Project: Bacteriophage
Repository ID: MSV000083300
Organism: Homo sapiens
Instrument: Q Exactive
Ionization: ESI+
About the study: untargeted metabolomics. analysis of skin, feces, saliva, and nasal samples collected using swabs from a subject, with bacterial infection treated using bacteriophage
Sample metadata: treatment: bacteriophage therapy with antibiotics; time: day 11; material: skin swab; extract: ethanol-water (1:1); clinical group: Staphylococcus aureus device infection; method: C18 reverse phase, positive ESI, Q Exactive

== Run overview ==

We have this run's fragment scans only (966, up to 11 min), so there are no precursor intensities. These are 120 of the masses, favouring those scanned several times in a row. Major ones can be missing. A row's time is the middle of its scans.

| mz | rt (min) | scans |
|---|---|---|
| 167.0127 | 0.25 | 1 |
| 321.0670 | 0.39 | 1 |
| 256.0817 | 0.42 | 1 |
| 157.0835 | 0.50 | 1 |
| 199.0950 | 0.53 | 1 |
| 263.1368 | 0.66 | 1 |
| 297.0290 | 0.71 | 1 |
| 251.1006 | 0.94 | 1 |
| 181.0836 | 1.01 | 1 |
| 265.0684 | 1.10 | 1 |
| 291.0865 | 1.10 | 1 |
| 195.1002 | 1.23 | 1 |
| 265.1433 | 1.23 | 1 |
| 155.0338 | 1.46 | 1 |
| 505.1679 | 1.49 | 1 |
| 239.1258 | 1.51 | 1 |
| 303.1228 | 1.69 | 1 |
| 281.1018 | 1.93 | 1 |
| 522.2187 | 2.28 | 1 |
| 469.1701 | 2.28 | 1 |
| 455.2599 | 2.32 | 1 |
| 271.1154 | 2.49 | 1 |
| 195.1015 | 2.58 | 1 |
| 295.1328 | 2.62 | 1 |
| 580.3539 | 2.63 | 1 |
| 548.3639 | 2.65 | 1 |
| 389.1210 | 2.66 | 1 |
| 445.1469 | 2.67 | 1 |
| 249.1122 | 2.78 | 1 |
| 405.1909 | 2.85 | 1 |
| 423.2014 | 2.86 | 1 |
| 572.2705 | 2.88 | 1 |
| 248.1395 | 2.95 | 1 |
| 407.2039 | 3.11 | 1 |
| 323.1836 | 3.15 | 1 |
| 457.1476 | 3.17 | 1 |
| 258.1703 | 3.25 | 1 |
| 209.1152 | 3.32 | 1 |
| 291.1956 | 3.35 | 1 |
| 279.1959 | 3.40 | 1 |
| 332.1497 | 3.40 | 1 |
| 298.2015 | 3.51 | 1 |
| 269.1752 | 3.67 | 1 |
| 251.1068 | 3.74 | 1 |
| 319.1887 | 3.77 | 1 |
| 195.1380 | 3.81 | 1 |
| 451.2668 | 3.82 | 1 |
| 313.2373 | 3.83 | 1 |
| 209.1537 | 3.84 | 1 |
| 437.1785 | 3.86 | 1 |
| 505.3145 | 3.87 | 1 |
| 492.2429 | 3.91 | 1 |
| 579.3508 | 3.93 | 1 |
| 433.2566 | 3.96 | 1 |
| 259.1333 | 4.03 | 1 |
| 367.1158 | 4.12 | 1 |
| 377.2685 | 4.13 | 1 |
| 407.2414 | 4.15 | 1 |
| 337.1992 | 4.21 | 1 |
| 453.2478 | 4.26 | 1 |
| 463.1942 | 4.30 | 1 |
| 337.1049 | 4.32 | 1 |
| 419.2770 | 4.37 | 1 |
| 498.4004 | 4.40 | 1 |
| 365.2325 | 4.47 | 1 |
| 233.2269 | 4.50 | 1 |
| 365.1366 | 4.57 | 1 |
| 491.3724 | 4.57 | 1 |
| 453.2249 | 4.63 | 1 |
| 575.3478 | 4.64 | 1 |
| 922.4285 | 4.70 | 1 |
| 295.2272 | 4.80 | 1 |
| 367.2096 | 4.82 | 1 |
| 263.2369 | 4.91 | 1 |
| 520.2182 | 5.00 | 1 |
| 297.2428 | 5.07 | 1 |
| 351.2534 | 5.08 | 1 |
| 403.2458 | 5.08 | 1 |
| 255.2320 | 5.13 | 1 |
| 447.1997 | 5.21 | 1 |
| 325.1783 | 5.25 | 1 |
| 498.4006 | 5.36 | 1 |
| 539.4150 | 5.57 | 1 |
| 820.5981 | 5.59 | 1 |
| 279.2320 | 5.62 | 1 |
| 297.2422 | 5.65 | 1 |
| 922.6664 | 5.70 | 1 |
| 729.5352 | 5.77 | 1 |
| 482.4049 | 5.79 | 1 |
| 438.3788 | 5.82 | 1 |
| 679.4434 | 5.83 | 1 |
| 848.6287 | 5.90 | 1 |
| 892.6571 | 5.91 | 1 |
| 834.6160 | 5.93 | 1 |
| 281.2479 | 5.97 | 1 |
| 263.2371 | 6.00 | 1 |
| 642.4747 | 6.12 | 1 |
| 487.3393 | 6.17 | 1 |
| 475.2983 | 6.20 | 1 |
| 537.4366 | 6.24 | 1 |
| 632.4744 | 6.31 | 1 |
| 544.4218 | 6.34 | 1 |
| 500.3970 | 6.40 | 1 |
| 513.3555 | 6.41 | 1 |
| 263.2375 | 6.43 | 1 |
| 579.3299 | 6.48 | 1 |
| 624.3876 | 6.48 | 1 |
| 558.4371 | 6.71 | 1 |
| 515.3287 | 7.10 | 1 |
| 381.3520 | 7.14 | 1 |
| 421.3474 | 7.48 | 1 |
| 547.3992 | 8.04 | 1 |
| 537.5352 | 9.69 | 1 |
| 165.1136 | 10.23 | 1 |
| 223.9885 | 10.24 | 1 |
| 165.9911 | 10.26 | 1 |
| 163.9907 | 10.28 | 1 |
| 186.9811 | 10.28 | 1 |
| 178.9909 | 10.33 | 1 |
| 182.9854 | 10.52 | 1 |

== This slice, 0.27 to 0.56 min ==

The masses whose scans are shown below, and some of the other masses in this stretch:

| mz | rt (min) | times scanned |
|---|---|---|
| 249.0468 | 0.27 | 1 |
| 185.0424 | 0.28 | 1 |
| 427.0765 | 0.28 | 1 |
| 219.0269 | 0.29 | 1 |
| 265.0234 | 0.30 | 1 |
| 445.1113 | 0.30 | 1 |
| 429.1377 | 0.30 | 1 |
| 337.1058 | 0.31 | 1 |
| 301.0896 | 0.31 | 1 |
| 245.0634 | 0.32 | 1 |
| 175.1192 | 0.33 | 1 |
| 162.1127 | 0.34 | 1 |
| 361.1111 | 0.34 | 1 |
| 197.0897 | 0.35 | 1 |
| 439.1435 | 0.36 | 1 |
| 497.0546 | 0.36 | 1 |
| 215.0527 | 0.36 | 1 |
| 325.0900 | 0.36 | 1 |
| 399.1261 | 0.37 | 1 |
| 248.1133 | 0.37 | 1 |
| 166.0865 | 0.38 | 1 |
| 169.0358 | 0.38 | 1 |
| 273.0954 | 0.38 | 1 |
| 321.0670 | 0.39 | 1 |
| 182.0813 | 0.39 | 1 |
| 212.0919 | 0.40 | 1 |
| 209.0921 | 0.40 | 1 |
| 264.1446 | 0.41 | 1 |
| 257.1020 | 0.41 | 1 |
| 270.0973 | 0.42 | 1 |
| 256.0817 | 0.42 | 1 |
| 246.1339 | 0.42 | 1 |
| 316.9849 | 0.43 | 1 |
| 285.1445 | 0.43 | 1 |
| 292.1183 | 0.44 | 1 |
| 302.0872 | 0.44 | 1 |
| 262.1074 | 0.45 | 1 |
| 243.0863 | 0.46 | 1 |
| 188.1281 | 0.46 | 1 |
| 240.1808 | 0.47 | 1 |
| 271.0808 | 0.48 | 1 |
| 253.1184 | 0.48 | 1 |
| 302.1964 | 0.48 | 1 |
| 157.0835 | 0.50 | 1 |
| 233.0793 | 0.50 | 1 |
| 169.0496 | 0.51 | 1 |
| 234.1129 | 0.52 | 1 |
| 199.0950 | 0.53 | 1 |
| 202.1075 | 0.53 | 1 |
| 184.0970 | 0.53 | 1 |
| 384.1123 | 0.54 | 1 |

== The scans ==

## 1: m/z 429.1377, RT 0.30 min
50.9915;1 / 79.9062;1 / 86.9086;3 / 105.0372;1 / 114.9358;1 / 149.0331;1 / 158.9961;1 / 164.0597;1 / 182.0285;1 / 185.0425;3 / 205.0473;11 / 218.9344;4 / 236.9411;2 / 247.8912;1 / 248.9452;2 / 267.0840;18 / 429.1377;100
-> [M+Na]+ of C17H26O11; a weak lead is COc1cc(C(O)C(O)CO)cc(OC)c1OC1OC(CO)C(O)C(O)C1O or something close to it. This scan alone may not settle the call. Estimated probability 0.55.
Assigned peaks:
429.1377 precursor
267.0840 C11H16NaO6+ loss of C6H10O5
205.0473 C9H10NaO4+
185.0425 C6H10NaO5+

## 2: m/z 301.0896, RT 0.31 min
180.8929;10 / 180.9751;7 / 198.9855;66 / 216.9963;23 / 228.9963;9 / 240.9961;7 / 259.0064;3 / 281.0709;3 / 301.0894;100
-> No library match. Candidate ion formulas, none certain: C17H17O3S+, score 0.39; C11H18NaO8+, score 0.25.

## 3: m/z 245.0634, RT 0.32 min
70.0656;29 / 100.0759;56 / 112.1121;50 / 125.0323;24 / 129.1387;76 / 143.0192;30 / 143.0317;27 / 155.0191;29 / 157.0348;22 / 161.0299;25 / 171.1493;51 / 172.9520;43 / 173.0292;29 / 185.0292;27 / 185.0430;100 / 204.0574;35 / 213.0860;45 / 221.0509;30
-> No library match. No formula scored well. Precursor loses C2H4O2 to 185.0430. Low-mass fragments fit 70.0656 C4H8N+. Commonly read as 70.0656 (proline immonium), though other structures fit.

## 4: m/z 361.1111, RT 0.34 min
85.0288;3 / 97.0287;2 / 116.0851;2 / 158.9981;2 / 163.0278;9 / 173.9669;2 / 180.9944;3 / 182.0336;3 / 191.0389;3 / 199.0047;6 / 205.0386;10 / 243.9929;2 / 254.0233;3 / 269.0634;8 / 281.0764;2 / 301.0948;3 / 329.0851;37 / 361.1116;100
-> Ion C13H22NaO10+, likely [M+Na]+ of C13H22O10; structure open. This scan alone may not settle the call. Estimated probability 0.89.
Assigned peaks:
361.1116 precursor
329.0851 C12H18NaO9+ loss of CH4O
269.0634 C10H14NaO7+ loss of C3H8O3
97.0287 C5H5O2+
85.0288 C4H5O2+

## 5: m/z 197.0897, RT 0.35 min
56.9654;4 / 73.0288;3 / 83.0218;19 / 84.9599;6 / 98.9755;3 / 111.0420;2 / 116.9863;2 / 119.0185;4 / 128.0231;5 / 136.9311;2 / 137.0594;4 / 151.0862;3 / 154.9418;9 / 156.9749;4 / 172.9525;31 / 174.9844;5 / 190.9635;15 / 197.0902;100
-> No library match. No formula scored well. Low-mass fragments fit 73.0288 C3H5O2+.

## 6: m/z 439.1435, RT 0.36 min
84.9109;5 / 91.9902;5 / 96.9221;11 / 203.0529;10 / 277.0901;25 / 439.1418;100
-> Ion C15H28NaO13+, likely [M+Na]+ of C15H28O13; structure open. This scan alone may not settle the call. Estimated probability 0.72.
Assigned peaks:
439.1418 precursor
277.0901 C9H18NaO8+ loss of C6H10O5
203.0529 C6H12NaO6+

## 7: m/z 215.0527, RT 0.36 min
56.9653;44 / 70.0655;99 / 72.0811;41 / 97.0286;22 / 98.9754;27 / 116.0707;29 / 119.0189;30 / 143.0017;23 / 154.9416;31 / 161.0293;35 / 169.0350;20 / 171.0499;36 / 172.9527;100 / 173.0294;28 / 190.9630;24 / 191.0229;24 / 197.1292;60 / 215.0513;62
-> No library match. No formula scored well.

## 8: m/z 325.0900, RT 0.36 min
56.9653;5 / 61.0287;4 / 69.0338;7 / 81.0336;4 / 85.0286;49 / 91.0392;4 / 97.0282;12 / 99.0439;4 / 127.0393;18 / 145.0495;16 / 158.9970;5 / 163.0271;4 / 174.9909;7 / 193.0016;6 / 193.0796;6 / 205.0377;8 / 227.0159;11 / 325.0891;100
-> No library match. No formula scored well. Low-mass fragments fit 127.0393 C6H7O3+, 99.0439 C5H7O2+, 97.0282 C5H5O2+, 91.0392 C3H7O3+, 85.0286 C4H5O2+, 81.0336 C5H5O+, 69.0338 C4H5O+, 61.0287 C2H5O2+.

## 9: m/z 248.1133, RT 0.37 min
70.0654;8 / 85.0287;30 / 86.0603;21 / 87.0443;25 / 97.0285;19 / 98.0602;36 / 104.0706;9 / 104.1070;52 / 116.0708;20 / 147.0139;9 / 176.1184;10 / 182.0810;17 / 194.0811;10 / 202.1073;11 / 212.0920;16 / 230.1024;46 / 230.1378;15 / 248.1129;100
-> The ion is C10H18NO6+. Estimated probability 1.00. Likely class: Carboxylic acids and derivatives.
Assigned peaks:
248.1129 precursor
230.1024 C10H16NO5+ loss of H2O
212.0920 C10H14NO4+ loss of 2 H2O
202.1073 C9H16NO4+ loss of CH2O2
194.0811 C10H12NO3+ loss of 3 H2O
182.0810 C9H12NO3+
116.0708 C5H10NO2+ loss of C5H8O4
104.1070 C5H14NO+ loss of C5H4O5
104.0706 C4H10NO2+ loss of C6H8O4
98.0602 C5H8NO+ loss of C5H10O5
97.0285 C5H5O2+ loss of C5H13NO4
87.0443 C4H7O2+ loss of C6H11NO4
86.0603 C4H8NO+ loss of C6H10O5
85.0287 C4H5O2+ loss of C6H13NO4
70.0654 C4H8N+ loss of C6H10O6

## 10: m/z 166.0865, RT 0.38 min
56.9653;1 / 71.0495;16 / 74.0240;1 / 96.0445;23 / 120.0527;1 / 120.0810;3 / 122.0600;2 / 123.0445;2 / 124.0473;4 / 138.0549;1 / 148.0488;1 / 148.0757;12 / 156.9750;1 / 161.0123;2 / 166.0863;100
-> The ion is C9H12NO2+. Estimated probability 0.99.
Assigned peaks:
166.0863 precursor
148.0757 C9H10NO+ loss of H2O
138.0549 C7H8NO2+ loss of C2H4
123.0445 C7H7O2+ loss of C2H5N
122.0600 C7H8NO+ loss of C2H4O
120.0810 C8H10N+ loss of CH2O2
96.0445 C5H6NO+ loss of C4H6O
74.0240 C2H4NO2+ loss of C7H8
71.0495 C4H7O+ loss of C5H5NO

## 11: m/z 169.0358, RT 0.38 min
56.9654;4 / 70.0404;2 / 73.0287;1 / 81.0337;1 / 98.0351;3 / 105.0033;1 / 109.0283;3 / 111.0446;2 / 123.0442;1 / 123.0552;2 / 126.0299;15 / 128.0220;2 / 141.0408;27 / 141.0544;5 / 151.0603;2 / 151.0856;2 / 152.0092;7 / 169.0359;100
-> Likely Uric acid, O=c1[nH]c(=O)c2[nH]c(O)nc2[nH]1 (C5H4N4O3, [M+H]+). Estimated probability 0.84. Likely class: Imidazopyrimidines.
Possible structures for C5H4N4O3 [M+H]+ (probability):
Uric acid, O=c1[nH]c(=O)c2[nH]c(O)nc2[nH]1 (0.84)
2,4-dihydro-1H-pyrazolo[4,3-d]pyrimidine-3,5,7-trione, O=c1[nH]c(=O)c2[nH][nH]c(=O)c2[nH]1 (0.04)
none of these (0.12)
Assigned peaks:
169.0359 precursor
141.0408 C4H5N4O2+ loss of CO
126.0299 C4H4N3O2+ loss of HNCO
98.0351 C3H4N3O+ loss of C2HNO2
73.0287 C3H5O2+ loss of C2N4O

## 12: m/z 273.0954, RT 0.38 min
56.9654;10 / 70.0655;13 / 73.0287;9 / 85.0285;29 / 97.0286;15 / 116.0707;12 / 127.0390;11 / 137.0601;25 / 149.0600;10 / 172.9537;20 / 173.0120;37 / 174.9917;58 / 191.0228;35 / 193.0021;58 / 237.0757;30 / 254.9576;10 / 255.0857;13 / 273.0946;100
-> Probably not a sample metabolite as such: calcium adduct ion, CaC6H21N2O7+. Estimated probability 0.55.

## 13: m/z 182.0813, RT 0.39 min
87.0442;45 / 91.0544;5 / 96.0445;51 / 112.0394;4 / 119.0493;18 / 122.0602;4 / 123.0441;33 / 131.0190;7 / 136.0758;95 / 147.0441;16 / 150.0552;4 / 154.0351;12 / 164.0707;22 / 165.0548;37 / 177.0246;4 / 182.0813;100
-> The ion is C9H12NO3+. Estimated probability 1.00. Likely class: Carboxylic acids and derivatives.
Assigned peaks:
182.0813 precursor
165.0548 C9H9O3+ loss of NH3
164.0707 C9H10NO2+ loss of H2O
150.0552 C8H8NO2+ loss of CH4O
147.0441 C9H7O2+ loss of H2O + NH3
136.0758 C8H10NO+ loss of CH2O2
123.0441 C7H7O2+ loss of C2H5NO
122.0602 C7H8NO+ loss of C2H4O2
119.0493 C8H7O+ loss of CH5NO2
112.0394 C5H6NO2+ loss of C4H6O
96.0445 C5H6NO+ loss of C4H6O2
91.0544 C7H7+ loss of C2H5NO3
87.0442 C4H7O2+ loss of C5H5NO

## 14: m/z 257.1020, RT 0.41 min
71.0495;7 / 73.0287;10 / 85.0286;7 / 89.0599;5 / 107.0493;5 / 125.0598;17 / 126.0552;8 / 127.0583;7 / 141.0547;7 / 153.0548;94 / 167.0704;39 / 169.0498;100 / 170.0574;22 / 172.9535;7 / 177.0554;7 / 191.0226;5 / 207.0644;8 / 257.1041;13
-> Tentative composition C12H17O6+. Estimated probability 0.56.
Assigned peaks:
257.1041 precursor
177.0554 C10H9O3+
170.0574 C8H10O4+•
169.0498 C8H9O4+ loss of C4H8O2
167.0704 C9H11O3+ loss of C3H6O3
153.0548 C8H9O3+ loss of C4H8O3
141.0547 C7H9O3+ loss of C5H8O3
125.0598 C7H9O2+ loss of C5H8O4
107.0493 C7H7O+ loss of C5H10O5
89.0599 C4H9O2+ loss of C8H8O4
85.0286 C4H5O2+ loss of C8H12O4
73.0287 C3H5O2+ loss of C9H12O4
71.0495 C4H7O+ loss of C8H10O5

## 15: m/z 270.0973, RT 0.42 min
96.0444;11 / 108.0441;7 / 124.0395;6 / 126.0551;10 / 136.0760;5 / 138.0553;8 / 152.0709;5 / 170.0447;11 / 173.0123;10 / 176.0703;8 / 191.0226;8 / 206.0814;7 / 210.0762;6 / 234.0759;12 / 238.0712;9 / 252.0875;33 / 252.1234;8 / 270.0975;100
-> The ion is C12H16NO6+. This scan alone may not settle the call. Estimated probability 0.95.
Assigned peaks:
270.0975 precursor
252.0875 C12H14NO5+ loss of H2O
238.0712 C11H12NO5+ loss of CH4O
234.0759 C12H12NO4+ loss of 2 H2O
210.0762 C10H12NO4+ loss of C2H4O2
206.0814 C11H12NO3+ loss of CH2O2 + H2O
176.0703 C10H10NO2+ loss of C2H6O4
170.0447 C7H8NO4+ loss of C5H8O2
152.0709 C8H10NO2+ loss of C4H6O4
138.0553 C7H8NO2+ loss of C5H8O4
136.0760 C8H10NO+ loss of C4H6O5
126.0551 C6H8NO2+ loss of C6H8O4
124.0395 C6H6NO2+ loss of C6H10O4
108.0441 C6H6NO+ loss of C6H10O5
96.0444 C5H6NO+ loss of C7H10O5

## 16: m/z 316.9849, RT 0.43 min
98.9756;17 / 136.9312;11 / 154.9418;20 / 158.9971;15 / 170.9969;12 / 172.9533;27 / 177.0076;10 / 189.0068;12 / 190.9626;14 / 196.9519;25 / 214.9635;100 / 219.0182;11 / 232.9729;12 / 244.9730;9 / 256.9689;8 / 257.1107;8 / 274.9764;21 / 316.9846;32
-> Reads as inorganic or metal-containing ion. Estimated probability 0.80.

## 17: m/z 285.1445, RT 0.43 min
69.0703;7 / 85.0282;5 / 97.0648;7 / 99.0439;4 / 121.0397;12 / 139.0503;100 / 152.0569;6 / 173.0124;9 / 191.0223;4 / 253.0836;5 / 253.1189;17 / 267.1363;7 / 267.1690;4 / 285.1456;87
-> Likely Palythene, CC=CNC1=C(OC)C(=NCC(=O)O)CC(O)(CO)C1 (C13H20N2O5, [M+H]+). Estimated probability 0.89. Likely class: Carboxylic acids and derivatives. This scan alone may not settle the call.
Possible structures for C13H20N2O5 [M+H]+ (probability):
Palythene, CC=CNC1=C(OC)C(=NCC(=O)O)CC(O)(CO)C1 (0.89)
none of these (0.11)
Assigned peaks:
285.1456 precursor
253.1189 C12H17N2O4+ loss of CH4O
139.0503 C6H7N2O2+ loss of C7H14O3
121.0397 C6H5N2O+ loss of C7H16O4
99.0439 C5H7O2+ loss of C8H14N2O3
97.0648 C6H9O+ loss of C7H12N2O4
85.0282 C4H5O2+
69.0703 C5H9+

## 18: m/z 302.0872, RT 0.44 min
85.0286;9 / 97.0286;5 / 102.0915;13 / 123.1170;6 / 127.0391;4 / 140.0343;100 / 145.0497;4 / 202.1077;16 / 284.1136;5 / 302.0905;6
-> The ion is C12H16NO8+. Estimated probability 0.99.
Assigned peaks:
302.0905 precursor
202.1077 C9H16NO4+ loss of C3O4
145.0497 C6H9O4+ loss of C6H7NO4
140.0343 C6H6NO3+ loss of C6H10O5
127.0391 C6H7O3+ loss of C6H9NO5
123.1170 C9H15+ loss of C3HNO8
102.0915 C5H12NO+ loss of C7H4O7
97.0286 C5H5O2+
85.0286 C4H5O2+

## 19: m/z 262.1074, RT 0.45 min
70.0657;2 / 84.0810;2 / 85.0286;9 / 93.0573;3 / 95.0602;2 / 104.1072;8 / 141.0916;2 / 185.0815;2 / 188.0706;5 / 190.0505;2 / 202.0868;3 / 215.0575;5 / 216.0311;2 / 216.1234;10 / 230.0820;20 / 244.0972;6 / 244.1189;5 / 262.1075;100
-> Tentative composition C14H16NO4+. This scan alone may not settle the call. Estimated probability 0.78.
Assigned peaks:
262.1075 precursor
244.0972 C14H14NO3+ loss of H2O
230.0820 C13H12NO3+ loss of CH4O
215.0575 C12H9NO3+•
202.0868 C12H12NO2+ loss of C2H4O2
190.0505 C10H8NO3+ loss of C4H8O
188.0706 C11H10NO2+ loss of C3H6O2
185.0815 C9H13O4+ loss of C5H3N
141.0916 C8H13O2+ loss of C6H3NO2
93.0573 C6H7N+•
85.0286 C4H5O2+ loss of C10H11NO2
84.0810 C5H10N+ loss of C9H6O4
70.0657 C4H8N+ loss of C10H8O4

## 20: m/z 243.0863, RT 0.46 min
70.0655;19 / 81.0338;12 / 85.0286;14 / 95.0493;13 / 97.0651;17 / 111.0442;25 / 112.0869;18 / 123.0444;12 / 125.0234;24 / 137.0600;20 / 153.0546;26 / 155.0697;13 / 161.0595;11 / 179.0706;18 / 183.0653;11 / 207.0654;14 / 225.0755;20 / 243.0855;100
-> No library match. No formula scored well. Precursor loses H2O to 225.0755, 2 H2O to 207.0654, CH2O2 + H2O to 179.0706, C5H8O4 to 111.0442. Low-mass fragments fit 153.0546 C8H9O3+, 137.0600 C8H9O2+, 125.0234 C6H5O3+, 123.0444 C7H7O2+, 112.0869 C5H10N3+, 111.0442 C6H7O2+, 97.0651 C6H9O+, 95.0493 C6H7O+, 85.0286 C4H5O2+, 81.0338 C5H5O+, 70.0655 C4H8N+. Commonly read as 70.0655 (proline immonium), though other structures fit.

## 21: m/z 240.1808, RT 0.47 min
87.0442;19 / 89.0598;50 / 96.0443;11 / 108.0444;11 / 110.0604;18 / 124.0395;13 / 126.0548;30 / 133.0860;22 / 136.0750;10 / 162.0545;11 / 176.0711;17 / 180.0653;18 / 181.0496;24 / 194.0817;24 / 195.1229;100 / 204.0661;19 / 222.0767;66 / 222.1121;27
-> The ion is C10H26NO5+. This scan alone may not settle the call.

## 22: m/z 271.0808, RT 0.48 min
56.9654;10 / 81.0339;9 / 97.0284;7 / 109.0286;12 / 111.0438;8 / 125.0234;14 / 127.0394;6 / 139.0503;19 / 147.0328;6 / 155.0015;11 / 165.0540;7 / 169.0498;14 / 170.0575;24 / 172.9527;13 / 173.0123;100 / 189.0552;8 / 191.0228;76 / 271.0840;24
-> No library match. No formula scored well. Precursor loses C6H10O4 to 125.0234, C6H10O5 to 109.0286. Low-mass fragments fit 169.0498 C8H9O4+, 139.0503 C6H7N2O2+, 127.0394 C6H7O3+, 125.0234 C6H5O3+, 109.0286 C6H5O2+, 97.0284 C5H5O2+, 81.0339 C5H5O+.

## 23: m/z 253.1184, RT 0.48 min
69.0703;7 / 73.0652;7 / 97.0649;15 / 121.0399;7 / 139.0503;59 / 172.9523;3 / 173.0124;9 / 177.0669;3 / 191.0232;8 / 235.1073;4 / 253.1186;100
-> Ion C12H17N2O4+, likely [M+H]+ of C12H16N2O4; structure open. Estimated probability 0.73.
Assigned peaks:
253.1186 precursor
235.1073 C12H15N2O3+ loss of H2O
177.0669 C9H9N2O2+ loss of C3H8O2
139.0503 C6H7N2O2+ loss of C6H10O2
121.0399 C6H5N2O+ loss of C6H12O3
97.0649 C6H9O+ loss of C6H8N2O3
73.0652 C4H9O+ loss of C8H8N2O3
69.0703 C5H9+ loss of C7H8N2O4

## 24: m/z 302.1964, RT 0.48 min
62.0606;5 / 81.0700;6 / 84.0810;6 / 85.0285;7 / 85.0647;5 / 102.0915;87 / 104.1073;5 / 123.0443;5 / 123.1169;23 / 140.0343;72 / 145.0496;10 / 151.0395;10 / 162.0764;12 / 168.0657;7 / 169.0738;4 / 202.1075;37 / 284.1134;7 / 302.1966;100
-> [M+H]+ of C15H27NO5; best candidate, uncertain: CC1(C)CC(O)CC(C)(C)N1CCOC(=O)CCC(=O)O. This scan alone may not settle the call. Estimated probability 0.69.
Possible structures for C15H27NO5 [M+H]+ (probability):
CC1(C)CC(O)CC(C)(C)N1CCOC(=O)CCC(=O)O (0.69)
none of these (0.31)
Assigned peaks:
302.1966 precursor
202.1075 C9H16NO4+ loss of C6H12O
162.0764 C6H12NO4+ loss of C9H16O
151.0395 C8H7O3+
145.0496 C6H9O4+ loss of C9H19NO
140.0343 C6H6NO3+
123.1169 C9H15+ loss of C6H13NO5
123.0443 C7H7O2+
104.1073 C5H14NO+ loss of C10H14O4
102.0915 C5H12NO+
85.0647 C5H9O+
85.0285 C4H5O2+
84.0810 C5H10N+
81.0700 C6H9+
62.0606 C2H8NO+

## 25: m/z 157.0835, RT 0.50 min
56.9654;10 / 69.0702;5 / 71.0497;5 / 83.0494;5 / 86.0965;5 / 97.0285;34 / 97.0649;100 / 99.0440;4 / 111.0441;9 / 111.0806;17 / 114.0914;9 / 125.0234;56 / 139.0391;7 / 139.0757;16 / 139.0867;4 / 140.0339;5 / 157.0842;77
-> Tentative composition C6H14NaO3+. The call may need more than this one scan.

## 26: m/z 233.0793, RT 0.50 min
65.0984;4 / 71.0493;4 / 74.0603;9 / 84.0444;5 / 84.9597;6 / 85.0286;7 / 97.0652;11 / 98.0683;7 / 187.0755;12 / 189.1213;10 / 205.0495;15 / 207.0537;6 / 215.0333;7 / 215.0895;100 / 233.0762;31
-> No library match. No formula scored well. Low-mass fragments fit 97.0652 C6H9O+, 85.0286 C4H5O2+, 74.0603 C3H8NO+.

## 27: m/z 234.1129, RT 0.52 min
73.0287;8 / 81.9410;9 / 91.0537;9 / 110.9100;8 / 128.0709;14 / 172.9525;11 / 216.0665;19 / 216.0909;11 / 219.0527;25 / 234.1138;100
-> Tentative composition C13H16NO3+. This ion alone may not settle the call.

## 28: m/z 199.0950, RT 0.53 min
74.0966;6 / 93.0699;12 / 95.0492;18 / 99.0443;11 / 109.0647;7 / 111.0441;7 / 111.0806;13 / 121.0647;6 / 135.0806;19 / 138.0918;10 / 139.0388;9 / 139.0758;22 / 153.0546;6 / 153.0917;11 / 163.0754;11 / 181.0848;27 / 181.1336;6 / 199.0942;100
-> Tentative composition C8H16NaO4+. This ion alone may not settle the call.

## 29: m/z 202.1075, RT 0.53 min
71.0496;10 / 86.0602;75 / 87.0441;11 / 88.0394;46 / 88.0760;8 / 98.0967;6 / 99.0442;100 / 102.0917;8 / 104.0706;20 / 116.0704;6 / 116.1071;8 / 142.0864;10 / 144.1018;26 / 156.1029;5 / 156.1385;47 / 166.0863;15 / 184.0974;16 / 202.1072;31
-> Likely 4-(4-oxopentanoylamino)butanoic acid, CC(=O)CCC(=O)NCCCC(=O)O (C9H15NO4, [M+H]+). Estimated probability 0.75. Likely class: Carboxylic acids and derivatives.
Possible structures for C9H15NO4 [M+H]+ (probability):
4-(4-oxopentanoylamino)butanoic acid, CC(=O)CCC(=O)NCCCC(=O)O (0.75)
none of these (0.25)
Assigned peaks:
202.1072 precursor
184.0974 C9H14NO3+ loss of H2O
166.0863 C9H12NO2+ loss of 2 H2O
156.1029 C8H14NO2+ loss of CH2O2
144.1018 C7H14NO2+ (*CCNC(=O)CCC(C)=O)
142.0864 C7H12NO2+ (*CCNC(=O)CCC(C)=O)
116.1071 C6H14NO+ loss of C3H2O3
116.0704 C5H10NO2+ (*NC(=O)CCC(C)=O)
104.0706 C4H10NO2+ (*NCCCC(=O)O)
102.0917 C5H12NO+ loss of C4H4O3
99.0442 C5H7O2+ (*C(=O)CCC(C)=O)
98.0967 C6H12N+ loss of C3H4O4
88.0760 C4H10NO+ loss of C5H6O3
88.0394 C3H6NO2+ loss of C6H10O2
87.0441 C4H7O2+ (*CCCC(=O)O)
86.0602 C4H8NO+ loss of C5H8O3
71.0496 C4H7O+ (*CCC(C)=O)

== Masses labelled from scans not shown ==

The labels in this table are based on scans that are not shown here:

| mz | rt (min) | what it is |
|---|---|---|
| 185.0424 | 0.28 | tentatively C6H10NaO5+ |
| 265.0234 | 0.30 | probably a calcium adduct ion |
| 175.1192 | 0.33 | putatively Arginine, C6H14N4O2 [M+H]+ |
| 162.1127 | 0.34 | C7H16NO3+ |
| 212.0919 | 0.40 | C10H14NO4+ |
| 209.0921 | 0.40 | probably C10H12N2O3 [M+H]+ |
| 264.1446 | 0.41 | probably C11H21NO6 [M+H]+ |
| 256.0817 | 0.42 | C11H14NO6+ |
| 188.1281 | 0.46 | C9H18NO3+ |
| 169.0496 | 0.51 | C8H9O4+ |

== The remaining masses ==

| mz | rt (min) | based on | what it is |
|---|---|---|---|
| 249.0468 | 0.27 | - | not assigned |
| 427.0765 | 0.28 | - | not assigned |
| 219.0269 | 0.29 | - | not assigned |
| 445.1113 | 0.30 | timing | probably [M+K]+ of the molecule that gives 429.1377 (C17H26O11) |
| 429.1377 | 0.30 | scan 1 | tentatively COc1cc(C(O)C(O)CO)cc(OC)c1OC1OC(CO)C(O)C(O)C1O or an isomer, C17H26O11 [M+Na]+ |
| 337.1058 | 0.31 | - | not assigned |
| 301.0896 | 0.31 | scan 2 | not assigned |
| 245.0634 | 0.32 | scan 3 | not assigned |
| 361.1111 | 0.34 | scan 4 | probably C13H22O10 [M+Na]+ |
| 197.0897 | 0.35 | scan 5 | not assigned |
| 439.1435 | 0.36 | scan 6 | probably C15H28O13 [M+Na]+ |
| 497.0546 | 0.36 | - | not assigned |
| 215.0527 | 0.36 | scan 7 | not assigned |
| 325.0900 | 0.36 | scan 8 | not assigned |
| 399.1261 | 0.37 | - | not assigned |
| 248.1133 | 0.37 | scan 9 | C10H18NO6+ |
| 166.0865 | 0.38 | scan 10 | C9H12NO2+ |
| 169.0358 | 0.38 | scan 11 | likely Uric acid, C5H4N4O3 [M+H]+ |
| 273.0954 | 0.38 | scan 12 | probably a calcium adduct ion |
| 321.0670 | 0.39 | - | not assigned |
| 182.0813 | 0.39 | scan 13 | C9H12NO3+ |
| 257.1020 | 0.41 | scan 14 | tentatively C12H17O6+ |
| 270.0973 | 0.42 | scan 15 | probably C12H16NO6+ |
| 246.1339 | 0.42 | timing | probably [M+H-H2O]+ of the molecule that gives 264.1446 (C11H21NO6) |
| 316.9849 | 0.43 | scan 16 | probably an inorganic or metal-containing ion |
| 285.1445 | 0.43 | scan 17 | likely Palythene, C13H20N2O5 [M+H]+ |
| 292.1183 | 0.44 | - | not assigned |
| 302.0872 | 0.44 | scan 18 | C12H16NO8+ |
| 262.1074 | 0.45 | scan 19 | tentatively C14H16NO4+ |
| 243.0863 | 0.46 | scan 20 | not assigned |
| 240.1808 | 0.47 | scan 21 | probably C10H26NO5+ |
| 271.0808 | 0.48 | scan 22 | not assigned |
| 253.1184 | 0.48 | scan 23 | probably C12H16N2O4 [M+H]+ |
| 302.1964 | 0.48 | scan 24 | tentatively CC1(C)CC(O)CC(C)(C)N1CCOC(=O)CCC(=O)O, C15H27NO5 [M+H]+, usually a lab contaminant |
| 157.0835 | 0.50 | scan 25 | tentatively C6H14NaO3+ |
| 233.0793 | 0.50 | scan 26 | not assigned |
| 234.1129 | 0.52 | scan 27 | tentatively C13H16NO3+ |
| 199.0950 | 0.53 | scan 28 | tentatively C8H16NaO4+ |
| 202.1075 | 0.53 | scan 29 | likely 4-(4-oxopentanoylamino)butanoic acid, C9H15NO4 [M+H]+ |
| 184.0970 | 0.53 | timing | probably [M+H-H2O]+ of the molecule that gives 202.1075 (likely 4-(4-oxopentanoylamino)butanoic acid) |
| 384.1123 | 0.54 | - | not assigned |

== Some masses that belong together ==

- At 0.30 min, 2 masses probably come from one molecule, tentatively COc1cc(C(O)C(O)CO)cc(OC)c1OC1OC(CO)C(O)C(O)C1O or an isomer (C17H26O11): 429.1377 [M+Na]+ and 445.1113 [M+K]+.
- At 0.41 min, 2 masses probably come from one molecule, C11H21NO6: 264.1446 [M+H]+ and 246.1339 [M+H-H2O]+.
- At 0.53 min, 2 masses probably come from one molecule, likely 4-(4-oxopentanoylamino)butanoic acid (C9H15NO4): 202.1075 [M+H]+ and 184.0970 [M+H-H2O]+.